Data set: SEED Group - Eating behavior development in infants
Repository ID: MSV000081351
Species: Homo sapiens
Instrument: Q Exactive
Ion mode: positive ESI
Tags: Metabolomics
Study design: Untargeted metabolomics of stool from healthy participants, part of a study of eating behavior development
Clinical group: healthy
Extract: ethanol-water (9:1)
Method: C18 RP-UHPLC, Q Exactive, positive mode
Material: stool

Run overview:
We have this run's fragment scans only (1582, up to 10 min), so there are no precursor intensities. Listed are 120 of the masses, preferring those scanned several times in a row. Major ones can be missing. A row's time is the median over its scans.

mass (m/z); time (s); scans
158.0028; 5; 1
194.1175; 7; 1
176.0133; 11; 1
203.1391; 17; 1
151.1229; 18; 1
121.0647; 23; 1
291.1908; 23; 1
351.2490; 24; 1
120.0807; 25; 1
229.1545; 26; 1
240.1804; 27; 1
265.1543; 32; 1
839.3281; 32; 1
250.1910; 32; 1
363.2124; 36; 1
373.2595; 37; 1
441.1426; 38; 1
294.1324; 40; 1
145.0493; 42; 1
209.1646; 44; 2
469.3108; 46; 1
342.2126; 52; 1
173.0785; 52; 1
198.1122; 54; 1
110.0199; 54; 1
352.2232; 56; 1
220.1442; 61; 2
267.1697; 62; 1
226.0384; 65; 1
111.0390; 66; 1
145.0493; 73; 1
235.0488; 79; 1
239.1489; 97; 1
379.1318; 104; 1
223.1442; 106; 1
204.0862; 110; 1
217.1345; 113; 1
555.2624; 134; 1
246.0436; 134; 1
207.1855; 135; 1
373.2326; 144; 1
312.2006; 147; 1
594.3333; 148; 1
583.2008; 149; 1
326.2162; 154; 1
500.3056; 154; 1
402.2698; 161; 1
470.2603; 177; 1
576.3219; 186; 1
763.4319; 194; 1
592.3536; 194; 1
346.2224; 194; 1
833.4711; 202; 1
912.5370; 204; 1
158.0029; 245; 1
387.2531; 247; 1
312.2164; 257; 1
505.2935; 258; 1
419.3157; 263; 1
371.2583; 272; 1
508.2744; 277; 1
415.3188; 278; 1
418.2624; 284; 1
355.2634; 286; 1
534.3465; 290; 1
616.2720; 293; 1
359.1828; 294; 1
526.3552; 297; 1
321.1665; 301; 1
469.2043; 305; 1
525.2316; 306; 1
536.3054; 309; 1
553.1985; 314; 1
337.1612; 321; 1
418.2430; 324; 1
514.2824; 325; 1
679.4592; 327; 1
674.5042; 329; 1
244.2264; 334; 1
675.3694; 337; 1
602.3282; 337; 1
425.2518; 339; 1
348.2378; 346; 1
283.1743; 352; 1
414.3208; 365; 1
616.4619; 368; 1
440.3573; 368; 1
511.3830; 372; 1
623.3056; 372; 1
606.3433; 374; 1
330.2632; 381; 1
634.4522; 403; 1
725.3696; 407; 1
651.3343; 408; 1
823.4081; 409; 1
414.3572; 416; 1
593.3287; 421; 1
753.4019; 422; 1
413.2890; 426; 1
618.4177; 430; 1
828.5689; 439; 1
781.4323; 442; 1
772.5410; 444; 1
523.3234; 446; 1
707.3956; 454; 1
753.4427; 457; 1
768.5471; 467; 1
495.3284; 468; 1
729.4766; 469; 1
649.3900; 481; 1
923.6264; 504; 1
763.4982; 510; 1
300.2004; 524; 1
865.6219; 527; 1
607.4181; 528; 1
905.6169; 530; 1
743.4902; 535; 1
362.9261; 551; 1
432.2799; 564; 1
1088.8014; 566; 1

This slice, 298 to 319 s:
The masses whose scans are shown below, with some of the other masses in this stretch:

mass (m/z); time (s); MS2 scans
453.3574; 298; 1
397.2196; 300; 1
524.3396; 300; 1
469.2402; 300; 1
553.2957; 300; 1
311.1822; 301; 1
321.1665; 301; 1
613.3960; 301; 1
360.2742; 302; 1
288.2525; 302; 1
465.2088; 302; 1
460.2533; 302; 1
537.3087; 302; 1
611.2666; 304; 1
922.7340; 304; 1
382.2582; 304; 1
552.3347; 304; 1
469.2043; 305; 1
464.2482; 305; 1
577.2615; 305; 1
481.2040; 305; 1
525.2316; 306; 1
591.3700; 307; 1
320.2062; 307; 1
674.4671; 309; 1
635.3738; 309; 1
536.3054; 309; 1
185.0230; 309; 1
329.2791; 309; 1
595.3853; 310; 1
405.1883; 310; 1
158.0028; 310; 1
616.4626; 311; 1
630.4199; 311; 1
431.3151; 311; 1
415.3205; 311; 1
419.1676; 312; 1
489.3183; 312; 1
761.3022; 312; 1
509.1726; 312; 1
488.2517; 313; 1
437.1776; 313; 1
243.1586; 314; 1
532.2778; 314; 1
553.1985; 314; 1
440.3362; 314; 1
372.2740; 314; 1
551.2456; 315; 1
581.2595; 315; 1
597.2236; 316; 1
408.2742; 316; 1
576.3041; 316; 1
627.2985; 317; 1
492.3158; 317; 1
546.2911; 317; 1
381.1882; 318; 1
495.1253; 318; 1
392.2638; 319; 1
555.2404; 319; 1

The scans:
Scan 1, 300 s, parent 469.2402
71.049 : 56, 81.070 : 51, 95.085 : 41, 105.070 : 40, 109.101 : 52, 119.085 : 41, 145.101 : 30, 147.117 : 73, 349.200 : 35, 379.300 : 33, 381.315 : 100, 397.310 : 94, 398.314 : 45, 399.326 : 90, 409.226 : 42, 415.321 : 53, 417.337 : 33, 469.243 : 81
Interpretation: Ion formula probably C22H38NaO9+. Another ion of the same compound would help confirm this.
Fragment ions:
m/z 469.243 C22H38NaO9+ (precursor)
m/z 147.117 C11H15+
m/z 145.101 C11H13+
m/z 119.085 C9H11+
m/z 109.101 C8H13+
m/z 105.070 C8H9+
m/z 95.085 C7H11+
m/z 81.070 C6H9+
m/z 71.049 C4H7O+

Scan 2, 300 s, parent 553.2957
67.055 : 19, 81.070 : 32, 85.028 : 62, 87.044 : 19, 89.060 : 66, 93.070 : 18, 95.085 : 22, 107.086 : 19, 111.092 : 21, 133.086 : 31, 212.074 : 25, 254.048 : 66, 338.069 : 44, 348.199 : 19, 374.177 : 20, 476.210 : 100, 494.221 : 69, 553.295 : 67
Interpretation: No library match. No confident formula. Precursor loses C3H9N to 494.221. Fragments with one fitting formula: 111.092 C6H11N2+, 107.086 C8H11+, 95.085 C7H11+, 93.070 C7H9+, 89.060 C4H9O2+, 87.044 C4H7O2+, 85.028 C4H5O2+, 81.070 C6H9+, 67.055 C5H7+.

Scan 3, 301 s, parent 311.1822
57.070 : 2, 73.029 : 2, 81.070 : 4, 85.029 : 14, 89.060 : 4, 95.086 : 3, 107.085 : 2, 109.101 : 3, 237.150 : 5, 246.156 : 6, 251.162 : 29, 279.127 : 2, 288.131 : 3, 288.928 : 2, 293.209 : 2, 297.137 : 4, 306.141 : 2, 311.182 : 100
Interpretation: C15H28NaO5+; most likely C15H28O5 as [M+Na]+. No structure assigned. This scan alone may not settle the call.
Fragment ions:
m/z 311.182 C15H28NaO5+ (precursor)
m/z 251.162 C13H24NaO3+
m/z 109.101 C8H13+
m/z 107.085 C8H11+
m/z 95.086 C7H11+
m/z 89.060 C4H9O2+
m/z 85.029 C4H5O2+
m/z 81.070 C6H9+
m/z 73.029 C3H5O2+
m/z 57.070 C4H9+

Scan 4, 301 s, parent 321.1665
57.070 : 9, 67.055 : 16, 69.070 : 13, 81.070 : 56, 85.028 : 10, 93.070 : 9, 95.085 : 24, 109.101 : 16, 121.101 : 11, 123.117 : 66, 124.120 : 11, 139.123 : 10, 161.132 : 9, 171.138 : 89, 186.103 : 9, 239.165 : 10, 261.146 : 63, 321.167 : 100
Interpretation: C16H26NaO5+; most likely C16H26O5 as [M+Na]+. No structure assigned.
Fragment ions:
m/z 321.167 C16H26NaO5+ (precursor)
m/z 261.146 C14H22NaO3+
m/z 186.103 C13H14O+•
m/z 171.138 C10H19O2+
m/z 161.132 C12H17+
m/z 123.117 C9H15+
m/z 121.101 C9H13+
m/z 109.101 C8H13+
m/z 95.085 C7H11+
m/z 93.070 C7H9+
m/z 85.028 C4H5O2+
m/z 81.070 C6H9+
m/z 69.070 C5H9+
m/z 67.055 C5H7+
m/z 57.070 C4H9+

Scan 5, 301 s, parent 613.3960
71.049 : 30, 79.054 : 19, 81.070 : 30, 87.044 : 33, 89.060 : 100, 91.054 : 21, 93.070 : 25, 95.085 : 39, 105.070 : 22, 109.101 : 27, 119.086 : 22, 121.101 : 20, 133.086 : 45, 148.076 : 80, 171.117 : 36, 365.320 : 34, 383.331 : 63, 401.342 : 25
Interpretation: C33H57O10+; most likely C33H56O10 as [M+H]+. No structure assigned. This scan alone may not settle the call.
Possible structures for C33H56O10 [M+H]+ (probability):
cholestane-3,7,12,25-tetrol-3-glucuronide, CC(CCCC(C)(C)O)C1CCC2C3C(O)CC4CC(OC5OC(C(=O)O)C(O)C(O)C5O)CCC4(C)C3CC(O)C12C, p=20%
other, p=80%
Fragment ions:
m/z 401.342 C27H45O2+
m/z 383.331 C27H43O+
m/z 171.117 C13H15+
m/z 121.101 C9H13+
m/z 119.086 C9H11+
m/z 109.101 C8H13+
m/z 105.070 C8H9+
m/z 95.085 C7H11+
m/z 93.070 C7H9+
m/z 91.054 C7H7+
m/z 89.060 C4H9O2+
m/z 87.044 C4H7O2+
m/z 81.070 C6H9+
m/z 79.054 C6H7+
m/z 71.049 C4H7O+

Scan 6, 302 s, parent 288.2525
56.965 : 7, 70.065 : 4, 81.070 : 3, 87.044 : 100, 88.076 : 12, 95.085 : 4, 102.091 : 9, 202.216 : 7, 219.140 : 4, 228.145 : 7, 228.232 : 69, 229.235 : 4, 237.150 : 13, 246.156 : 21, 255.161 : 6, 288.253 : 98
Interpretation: C16H34NO3+; most likely C16H33NO3 as [M+H]+. No structure assigned.
Possible structures for C16H33NO3 [M+H]+ (probability):
CCCCCCCCCCN(CCO)CCOC(C)=O (in silico), p=20%
other, p=80%
Fragment ions:
m/z 288.253 C16H34NO3+ (precursor)
m/z 228.232 C14H30NO+
m/z 202.216 C12H28NO+
m/z 102.091 C5H12NO+
m/z 88.076 C4H10NO+
m/z 87.044 C4H7O2+
m/z 70.065 C4H8N+

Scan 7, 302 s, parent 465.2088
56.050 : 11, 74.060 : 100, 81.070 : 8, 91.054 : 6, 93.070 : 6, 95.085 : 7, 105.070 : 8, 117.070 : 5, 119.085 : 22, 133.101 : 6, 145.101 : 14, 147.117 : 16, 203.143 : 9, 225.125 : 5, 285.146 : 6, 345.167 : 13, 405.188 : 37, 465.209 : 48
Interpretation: C22H34NaO9+; most likely C22H34O9 as [M+Na]+. No structure assigned.

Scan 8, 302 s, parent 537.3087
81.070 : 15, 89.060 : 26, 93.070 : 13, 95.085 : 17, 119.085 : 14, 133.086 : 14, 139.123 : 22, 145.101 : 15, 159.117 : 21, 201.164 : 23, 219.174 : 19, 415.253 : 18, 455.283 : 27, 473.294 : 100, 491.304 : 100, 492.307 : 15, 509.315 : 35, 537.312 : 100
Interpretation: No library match. No confident formula. Precursor loses CO to 509.315, CH2O2 to 491.304, CH2O2 + H2O to 473.294. Fragments with one fitting formula: 159.117 C12H15+, 145.101 C11H13+, 139.123 C8H15N2+, 119.085 C9H11+, 95.085 C7H11+, 93.070 C7H9+, 89.060 C4H9O2+, 81.070 C6H9+.

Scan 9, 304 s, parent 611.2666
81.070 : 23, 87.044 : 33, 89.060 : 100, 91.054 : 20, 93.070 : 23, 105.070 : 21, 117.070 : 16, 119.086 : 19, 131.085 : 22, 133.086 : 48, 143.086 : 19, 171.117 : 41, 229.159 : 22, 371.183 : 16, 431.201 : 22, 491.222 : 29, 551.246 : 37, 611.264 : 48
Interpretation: Ion formula probably C28H44NaO13+.
Fragment ions:
m/z 611.264 C28H44NaO13+ (precursor)
m/z 551.246 C26H40NaO11+
m/z 491.222 C24H36NaO9+
m/z 371.183 C20H28NaO5+
m/z 229.159 C16H21O+
m/z 171.117 C13H15+
m/z 143.086 C11H11+
m/z 131.085 C10H11+
m/z 119.086 C9H11+
m/z 117.070 C9H9+
m/z 105.070 C8H9+
m/z 93.070 C7H9+
m/z 91.054 C7H7+
m/z 89.060 C4H9O2+
m/z 87.044 C4H7O2+
m/z 81.070 C6H9+

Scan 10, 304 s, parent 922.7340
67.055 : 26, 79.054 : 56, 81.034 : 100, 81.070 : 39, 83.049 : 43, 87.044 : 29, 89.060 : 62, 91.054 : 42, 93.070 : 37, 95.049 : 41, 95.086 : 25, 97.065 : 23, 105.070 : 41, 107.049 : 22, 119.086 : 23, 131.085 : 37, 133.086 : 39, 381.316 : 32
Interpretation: [2M+NH4]+ of C27H48O5; a weak lead is 5beta-cholestane-3alpha,7alpha,12alpha,24,26-pentol, CC(CO)C(O)CCC(C)C1CCC2C3C(O)CC4CC(O)CCC4(C)C3CC(O)C12C or something close to it. Class: Steroids and steroid derivatives. Another ion of the same compound would help confirm this.
Fragment ions:
m/z 381.316 C27H41O+
m/z 131.085 C10H11+
m/z 119.086 C9H11+
m/z 107.049 C7H7O+
m/z 105.070 C8H9+
m/z 97.065 C6H9O+
m/z 95.086 C7H11+
m/z 95.049 C6H7O+
m/z 93.070 C7H9+
m/z 91.054 C7H7+
m/z 87.044 C4H7O2+
m/z 83.049 C5H7O+
m/z 81.070 C6H9+
m/z 81.034 C5H5O+
m/z 79.054 C6H7+
m/z 67.055 C5H7+

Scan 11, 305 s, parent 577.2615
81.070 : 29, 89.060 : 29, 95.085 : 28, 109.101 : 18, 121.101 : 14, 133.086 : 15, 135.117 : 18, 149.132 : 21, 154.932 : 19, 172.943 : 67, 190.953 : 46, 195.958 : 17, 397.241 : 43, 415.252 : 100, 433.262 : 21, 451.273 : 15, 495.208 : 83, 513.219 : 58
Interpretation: Ion formula probably C26H37N6O9+. The call may need more than this one scan.
Fragment ions:
m/z 513.219 C25H31N5O7+•
m/z 495.208 C22H31N4O9+
m/z 149.132 C11H17+
m/z 135.117 C10H15+
m/z 121.101 C9H13+
m/z 109.101 C8H13+
m/z 95.085 C7H11+
m/z 89.060 C4H9O2+
m/z 81.070 C6H9+

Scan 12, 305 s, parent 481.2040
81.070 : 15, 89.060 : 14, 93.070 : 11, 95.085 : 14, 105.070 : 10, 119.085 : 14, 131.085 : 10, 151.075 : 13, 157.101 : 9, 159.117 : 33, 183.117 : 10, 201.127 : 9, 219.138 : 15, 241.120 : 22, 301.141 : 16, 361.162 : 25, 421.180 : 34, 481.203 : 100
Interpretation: C22H34NaO10+; most likely C22H34O10 as [M+Na]+. No structure assigned.
Fragment ions:
m/z 481.203 C22H34NaO10+ (precursor)
m/z 361.162 C18H26NaO6+
m/z 301.141 C16H22NaO4+
m/z 241.120 C14H18NaO2+
m/z 219.138 C14H19O2+
m/z 201.127 C14H17O+
m/z 183.117 C14H15+
m/z 159.117 C12H15+
m/z 157.101 C12H13+
m/z 151.075 C9H11O2+
m/z 131.085 C10H11+
m/z 119.085 C9H11+
m/z 105.070 C8H9+
m/z 95.085 C7H11+
m/z 93.070 C7H9+
m/z 89.060 C4H9O2+
m/z 81.070 C6H9+

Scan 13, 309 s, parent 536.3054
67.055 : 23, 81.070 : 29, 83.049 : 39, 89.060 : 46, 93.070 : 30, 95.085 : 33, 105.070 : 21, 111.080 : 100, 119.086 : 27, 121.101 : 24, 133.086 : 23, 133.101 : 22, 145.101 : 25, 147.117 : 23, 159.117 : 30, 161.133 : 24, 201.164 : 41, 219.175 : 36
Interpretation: C25H46NO11+; most likely C25H42O11 as [M+NH4]+. No structure assigned.
Fragment ions:
m/z 219.175 C15H23O+
m/z 201.164 C15H21+
m/z 161.133 C12H17+
m/z 159.117 C12H15+
m/z 147.117 C11H15+
m/z 145.101 C11H13+
m/z 121.101 C9H13+
m/z 119.086 C9H11+
m/z 111.080 C7H11O+
m/z 105.070 C8H9+
m/z 95.085 C7H11+
m/z 93.070 C7H9+
m/z 89.060 C4H9O2+
m/z 83.049 C5H7O+
m/z 81.070 C6H9+
m/z 67.055 C5H7+

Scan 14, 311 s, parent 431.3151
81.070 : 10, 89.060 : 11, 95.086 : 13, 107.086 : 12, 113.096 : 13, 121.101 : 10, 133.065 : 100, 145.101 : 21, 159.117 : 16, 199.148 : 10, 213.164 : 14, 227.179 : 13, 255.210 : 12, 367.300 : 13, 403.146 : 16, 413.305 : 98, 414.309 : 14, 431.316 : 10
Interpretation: Composition C27H43O4+; not identified further. Class: Steroids and steroid derivatives.
Fragment ions:
m/z 431.316 C27H43O4+ (precursor)
m/z 413.305 C27H41O3+
m/z 367.300 C26H39O+
m/z 255.210 C19H27+
m/z 227.179 C17H23+
m/z 213.164 C16H21+
m/z 199.148 C15H19+
m/z 159.117 C12H15+
m/z 145.101 C11H13+
m/z 133.065 C9H9O+
m/z 121.101 C9H13+
m/z 113.096 C7H13O+
m/z 107.086 C8H11+
m/z 95.086 C7H11+
m/z 81.070 C6H9+

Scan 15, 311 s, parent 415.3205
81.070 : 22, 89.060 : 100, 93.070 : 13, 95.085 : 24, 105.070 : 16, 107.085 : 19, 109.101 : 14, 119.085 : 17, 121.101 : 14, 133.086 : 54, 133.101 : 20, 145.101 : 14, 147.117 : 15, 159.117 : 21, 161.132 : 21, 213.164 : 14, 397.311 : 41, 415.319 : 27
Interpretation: Composition C27H43O3+; not identified further. Class: Steroids and steroid derivatives.
Fragment ions:
m/z 415.319 C27H43O3+ (precursor)
m/z 397.311 C27H41O2+
m/z 213.164 C16H21+
m/z 161.132 C12H17+
m/z 159.117 C12H15+
m/z 147.117 C11H15+
m/z 145.101 C11H13+
m/z 121.101 C9H13+
m/z 119.085 C9H11+
m/z 109.101 C8H13+
m/z 107.085 C8H11+
m/z 105.070 C8H9+
m/z 95.085 C7H11+
m/z 93.070 C7H9+
m/z 81.070 C6H9+

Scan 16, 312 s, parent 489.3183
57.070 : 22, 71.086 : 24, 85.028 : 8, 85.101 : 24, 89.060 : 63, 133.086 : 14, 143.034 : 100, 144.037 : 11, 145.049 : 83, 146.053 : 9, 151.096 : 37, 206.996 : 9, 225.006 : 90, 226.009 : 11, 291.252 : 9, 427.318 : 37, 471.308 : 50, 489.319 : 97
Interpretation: C27H46NaO6+; most likely C27H46O6 as [M+Na]+. No structure assigned.
Fragment ions:
m/z 489.319 C27H46NaO6+ (precursor)
m/z 471.308 C27H44NaO5+
m/z 427.318 C26H44NaO3+
m/z 291.252 C16H35O4+
m/z 151.096 C6H15O4+
m/z 145.049 C6H9O4+
m/z 143.034 C6H7O4+
m/z 85.101 C6H13+
m/z 85.028 C4H5O2+
m/z 71.086 C5H11+
m/z 57.070 C4H9+

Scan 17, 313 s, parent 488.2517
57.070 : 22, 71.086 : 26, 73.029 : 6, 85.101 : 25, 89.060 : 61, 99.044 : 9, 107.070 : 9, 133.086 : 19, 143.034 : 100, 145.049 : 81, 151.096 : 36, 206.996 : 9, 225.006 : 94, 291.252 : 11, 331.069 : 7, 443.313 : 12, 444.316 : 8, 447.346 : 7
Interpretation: C20H42NO10S+; most likely C20H38O10S as [M+NH4]+. No structure assigned. Class: Fatty Acyls.
Possible structures for C20H38O10S [M+NH4]+ (probability):
CCCCCCCCCCOCCOCCOCCOC(=O)CC(C(=O)O)S(=O)(=O)O (in silico), p=8%
CCCCCCCCCCOCCOCCOCCOC(=O)C(CC(=O)O)S(=O)(=O)O (in silico), p=6%
other, p=86%
Fragment ions:
m/z 331.069 C10H19O10S+
m/z 291.252 C16H35O4+
m/z 225.006 C6H9O7S+
m/z 206.996 C6H7O6S+
m/z 151.096 C6H15O4+
m/z 145.049 C6H9O4+
m/z 143.034 C6H7O4+
m/z 107.070 C4H11O3+
m/z 99.044 C5H7O2+
m/z 89.060 C4H9O2+
m/z 85.101 C6H13+
m/z 73.029 C3H5O2+
m/z 71.086 C5H11+
m/z 57.070 C4H9+

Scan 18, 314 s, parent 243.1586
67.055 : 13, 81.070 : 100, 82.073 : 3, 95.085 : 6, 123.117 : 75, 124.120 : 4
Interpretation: C13H23O4+; most likely C13H22O4 as [M+H]+. No structure assigned.
Fragment ions:
m/z 123.117 C9H15+
m/z 95.085 C7H11+
m/z 81.070 C6H9+
m/z 67.055 C5H7+

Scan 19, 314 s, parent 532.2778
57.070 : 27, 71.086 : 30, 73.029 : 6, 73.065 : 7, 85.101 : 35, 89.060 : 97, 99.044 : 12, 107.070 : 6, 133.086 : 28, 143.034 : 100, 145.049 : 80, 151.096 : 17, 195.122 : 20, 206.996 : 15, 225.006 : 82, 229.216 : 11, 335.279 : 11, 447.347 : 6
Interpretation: C22H46NO11S+; most likely C22H42O11S as [M+NH4]+. No structure assigned. Class: Fatty Acyls.
Fragment ions:
m/z 335.279 C18H39O5+
m/z 229.216 C14H29O2+
m/z 225.006 C6H9O7S+
m/z 206.996 C6H7O6S+
m/z 195.122 C8H19O5+
m/z 151.096 C6H15O4+
m/z 145.049 C6H9O4+
m/z 143.034 C6H7O4+
m/z 107.070 C4H11O3+
m/z 99.044 C5H7O2+
m/z 89.060 C4H9O2+
m/z 85.101 C6H13+
m/z 73.065 C4H9O+
m/z 73.029 C3H5O2+
m/z 71.086 C5H11+
m/z 57.070 C4H9+

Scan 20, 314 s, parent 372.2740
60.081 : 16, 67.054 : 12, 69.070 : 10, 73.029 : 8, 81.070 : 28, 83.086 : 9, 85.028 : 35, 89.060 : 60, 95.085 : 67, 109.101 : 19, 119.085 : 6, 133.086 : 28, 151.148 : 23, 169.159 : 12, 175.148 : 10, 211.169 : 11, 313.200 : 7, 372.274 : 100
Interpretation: Lipid: CAR 13:1;O (C20H37NO5, [M+H]+). The places of the oxygens and of any double bond are not determined.
Fragment ions:
m/z 372.274 C20H38NO5+ (precursor)
m/z 313.200 C17H29O5+
m/z 211.169 C13H23O2+
m/z 175.148 C13H19+
m/z 169.159 C11H21O+
m/z 151.148 C11H19+
m/z 119.085 C9H11+
m/z 109.101 C8H13+
m/z 95.085 C7H11+
m/z 85.028 C4H5O2+
m/z 83.086 C6H11+
m/z 81.070 C6H9+
m/z 73.029 C3H5O2+
m/z 69.070 C5H9+
m/z 67.054 C5H7+
m/z 60.081 C3H10N+

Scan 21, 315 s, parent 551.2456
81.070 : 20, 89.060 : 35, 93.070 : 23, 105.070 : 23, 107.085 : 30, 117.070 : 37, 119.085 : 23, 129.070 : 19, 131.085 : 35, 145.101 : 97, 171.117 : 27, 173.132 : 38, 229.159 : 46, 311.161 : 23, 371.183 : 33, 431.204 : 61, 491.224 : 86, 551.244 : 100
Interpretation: C26H40NaO11+; most likely C26H40O11 as [M+Na]+. No structure assigned.
Fragment ions:
m/z 551.244 C26H40NaO11+ (precursor)
m/z 491.224 C24H36NaO9+
m/z 431.204 C22H32NaO7+
m/z 371.183 C20H28NaO5+
m/z 311.161 C18H24NaO3+
m/z 229.159 C16H21O+
m/z 173.132 C13H17+
m/z 171.117 C13H15+
m/z 145.101 C11H13+
m/z 131.085 C10H11+
m/z 129.070 C10H9+
m/z 119.085 C9H11+
m/z 117.070 C9H9+
m/z 107.085 C8H11+
m/z 105.070 C8H9+
m/z 93.070 C7H9+
m/z 89.060 C4H9O2+
m/z 81.070 C6H9+

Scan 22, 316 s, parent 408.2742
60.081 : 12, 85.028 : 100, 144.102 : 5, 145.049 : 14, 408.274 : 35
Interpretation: Fragments are those of a acylcarnitine. Mass fits CAR 16:4;O, C23H37NO5, as [M+H]+. Only the carbons, unsaturation and extra oxygens of the chain are known.
Fragment ions:
m/z 408.274 C23H38NO5+ (precursor)
m/z 145.049 C6H9O4+
m/z 144.102 C7H14NO2+
m/z 85.028 C4H5O2+
m/z 60.081 C3H10N+

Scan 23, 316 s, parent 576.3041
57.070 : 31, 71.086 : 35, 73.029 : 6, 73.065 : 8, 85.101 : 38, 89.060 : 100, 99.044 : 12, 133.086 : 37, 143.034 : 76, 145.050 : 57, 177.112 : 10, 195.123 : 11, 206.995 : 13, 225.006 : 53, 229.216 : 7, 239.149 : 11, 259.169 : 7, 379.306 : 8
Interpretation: C24H50NO12S+; most likely C24H46O12S as [M+NH4]+. No structure assigned.
Fragment ions:
m/z 379.306 C20H43O6+
m/z 259.169 C17H23O2+
m/z 239.149 C10H23O6+
m/z 229.216 C14H29O2+
m/z 225.006 C6H9O7S+
m/z 206.995 C6H7O6S+
m/z 195.123 C8H19O5+
m/z 177.112 C8H17O4+
m/z 145.050 C6H9O4+
m/z 143.034 C6H7O4+
m/z 99.044 C5H7O2+
m/z 89.060 C4H9O2+
m/z 85.101 C6H13+
m/z 73.065 C4H9O+
m/z 73.029 C3H5O2+
m/z 71.086 C5H11+
m/z 57.070 C4H9+

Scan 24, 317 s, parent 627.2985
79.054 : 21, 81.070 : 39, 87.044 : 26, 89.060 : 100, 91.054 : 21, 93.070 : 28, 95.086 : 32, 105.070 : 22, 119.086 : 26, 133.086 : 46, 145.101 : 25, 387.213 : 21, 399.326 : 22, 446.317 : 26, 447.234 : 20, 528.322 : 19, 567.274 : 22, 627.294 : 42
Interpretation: C29H48NaO13+; most likely C29H48O13 as [M+Na]+. No structure assigned. Another ion of the same compound would help confirm this.
Fragment ions:
m/z 627.294 C29H48NaO13+ (precursor)
m/z 567.274 C27H44NaO11+
m/z 447.234 C23H36NaO7+
m/z 387.213 C21H32NaO5+
m/z 145.101 C11H13+
m/z 119.086 C9H11+
m/z 105.070 C8H9+
m/z 95.086 C7H11+
m/z 93.070 C7H9+
m/z 91.054 C7H7+
m/z 89.060 C4H9O2+
m/z 87.044 C4H7O2+
m/z 81.070 C6H9+
m/z 79.054 C6H7+

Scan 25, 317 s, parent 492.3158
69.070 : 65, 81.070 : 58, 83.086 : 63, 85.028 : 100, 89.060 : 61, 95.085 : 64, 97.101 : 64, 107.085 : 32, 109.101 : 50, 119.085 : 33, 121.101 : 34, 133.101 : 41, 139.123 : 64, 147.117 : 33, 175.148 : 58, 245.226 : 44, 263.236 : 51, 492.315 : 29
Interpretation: Ion formula probably C24H46NO9+. This scan alone may not settle the call.
Fragment ions:
m/z 492.315 C24H46NO9+ (precursor)
m/z 263.236 C18H31O+
m/z 245.226 C18H29+
m/z 175.148 C13H19+
m/z 147.117 C11H15+
m/z 121.101 C9H13+
m/z 119.085 C9H11+
m/z 109.101 C8H13+
m/z 107.085 C8H11+
m/z 97.101 C7H13+
m/z 95.085 C7H11+
m/z 89.060 C4H9O2+
m/z 85.028 C4H5O2+
m/z 83.086 C6H11+
m/z 81.070 C6H9+
m/z 69.070 C5H9+

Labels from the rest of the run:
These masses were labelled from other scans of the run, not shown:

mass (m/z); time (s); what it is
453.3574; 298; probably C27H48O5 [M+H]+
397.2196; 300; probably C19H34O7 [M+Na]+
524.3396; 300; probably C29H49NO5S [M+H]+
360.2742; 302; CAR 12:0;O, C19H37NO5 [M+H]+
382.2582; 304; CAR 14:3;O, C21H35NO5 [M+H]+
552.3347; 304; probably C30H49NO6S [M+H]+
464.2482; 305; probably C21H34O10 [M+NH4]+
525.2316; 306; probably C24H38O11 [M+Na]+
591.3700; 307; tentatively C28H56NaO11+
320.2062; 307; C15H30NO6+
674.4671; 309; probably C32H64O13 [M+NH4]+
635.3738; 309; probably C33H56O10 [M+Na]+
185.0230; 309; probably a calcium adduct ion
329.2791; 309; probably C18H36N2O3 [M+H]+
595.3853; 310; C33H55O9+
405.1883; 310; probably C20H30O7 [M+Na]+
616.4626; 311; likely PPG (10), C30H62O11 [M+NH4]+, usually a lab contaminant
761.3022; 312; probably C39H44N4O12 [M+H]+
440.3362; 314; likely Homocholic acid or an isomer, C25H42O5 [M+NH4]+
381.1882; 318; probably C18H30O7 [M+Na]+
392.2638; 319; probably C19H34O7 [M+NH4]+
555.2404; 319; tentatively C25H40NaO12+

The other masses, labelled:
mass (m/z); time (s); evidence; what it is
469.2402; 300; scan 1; tentatively C22H38NaO9+
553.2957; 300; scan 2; no label
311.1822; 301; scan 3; probably C15H28O5 [M+Na]+
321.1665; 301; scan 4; probably C16H26O5 [M+Na]+
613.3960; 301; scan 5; probably C33H56O10 [M+H]+
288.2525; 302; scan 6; probably C16H33NO3 [M+H]+
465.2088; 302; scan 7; probably C22H34O9 [M+Na]+
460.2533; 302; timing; probably [M+NH4]+ of the molecule that gives 465.2088 (C22H34O9)
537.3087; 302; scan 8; no label
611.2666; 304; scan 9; tentatively C28H44NaO13+
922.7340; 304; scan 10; tentatively 5beta-cholestane-3alpha,7alpha,12alpha,24,26-pentol or an isomer, C27H48O5 [2M+NH4]+
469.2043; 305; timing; probably [M+Na]+ of the molecule that gives 464.2482 (C21H34O10)
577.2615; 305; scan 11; tentatively C26H37N6O9+
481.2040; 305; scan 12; probably C22H34O10 [M+Na]+
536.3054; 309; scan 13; probably C25H42O11 [M+NH4]+
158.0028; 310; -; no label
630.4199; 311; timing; probably [M+NH4]+ of the molecule that gives 635.3738 (C33H56O10)
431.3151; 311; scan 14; C27H43O4+
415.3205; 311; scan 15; C27H43O3+
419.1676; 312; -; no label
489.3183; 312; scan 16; probably C27H46O6 [M+Na]+
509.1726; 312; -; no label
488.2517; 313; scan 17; probably C20H38O10S [M+NH4]+, in a PEG-type series, so probably a contaminant
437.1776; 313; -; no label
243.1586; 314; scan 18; probably C13H22O4 [M+H]+
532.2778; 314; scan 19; probably C22H42O11S [M+NH4]+, in a PEG-type series, so probably a contaminant
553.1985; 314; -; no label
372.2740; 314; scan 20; CAR 13:1;O, C20H37NO5 [M+H]+
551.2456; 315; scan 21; probably C26H40O11 [M+Na]+
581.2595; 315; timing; probably [M+Na]+ of the molecule that gives 576.3041 (C24H46O12S), in a PEG-type series, so probably a contaminant
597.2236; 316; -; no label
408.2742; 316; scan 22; CAR 16:4;O, C23H37NO5 [M+H]+
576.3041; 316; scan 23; probably C24H46O12S [M+NH4]+, in a PEG-type series, so probably a contaminant
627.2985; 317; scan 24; probably C29H48O13 [M+Na]+
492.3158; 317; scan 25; tentatively C24H46NO9+
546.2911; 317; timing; probably [M+NH4]+ of the molecule that gives 551.2456 (C26H40O11)
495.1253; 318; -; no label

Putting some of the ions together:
- At 302 s, 2 masses probably come from one molecule, C22H34O9: 465.2088 [M+Na]+ and 460.2533 [M+NH4]+.
- At 305 s, 2 masses probably come from one molecule, C21H34O10: 464.2482 [M+NH4]+ and 469.2043 [M+Na]+.
- At 309 s, 2 masses probably come from one molecule, C33H56O10: 635.3738 [M+Na]+ and 630.4199 [M+NH4]+.
- At 315 s, 2 masses probably come from one molecule, C26H40O11: 551.2456 [M+Na]+ and 546.2911 [M+NH4]+.
- At 316 s, 2 masses probably come from one molecule, C24H46O12S, in a PEG-type series, so probably a contaminant: 576.3041 [M+NH4]+ and 581.2595 [M+Na]+.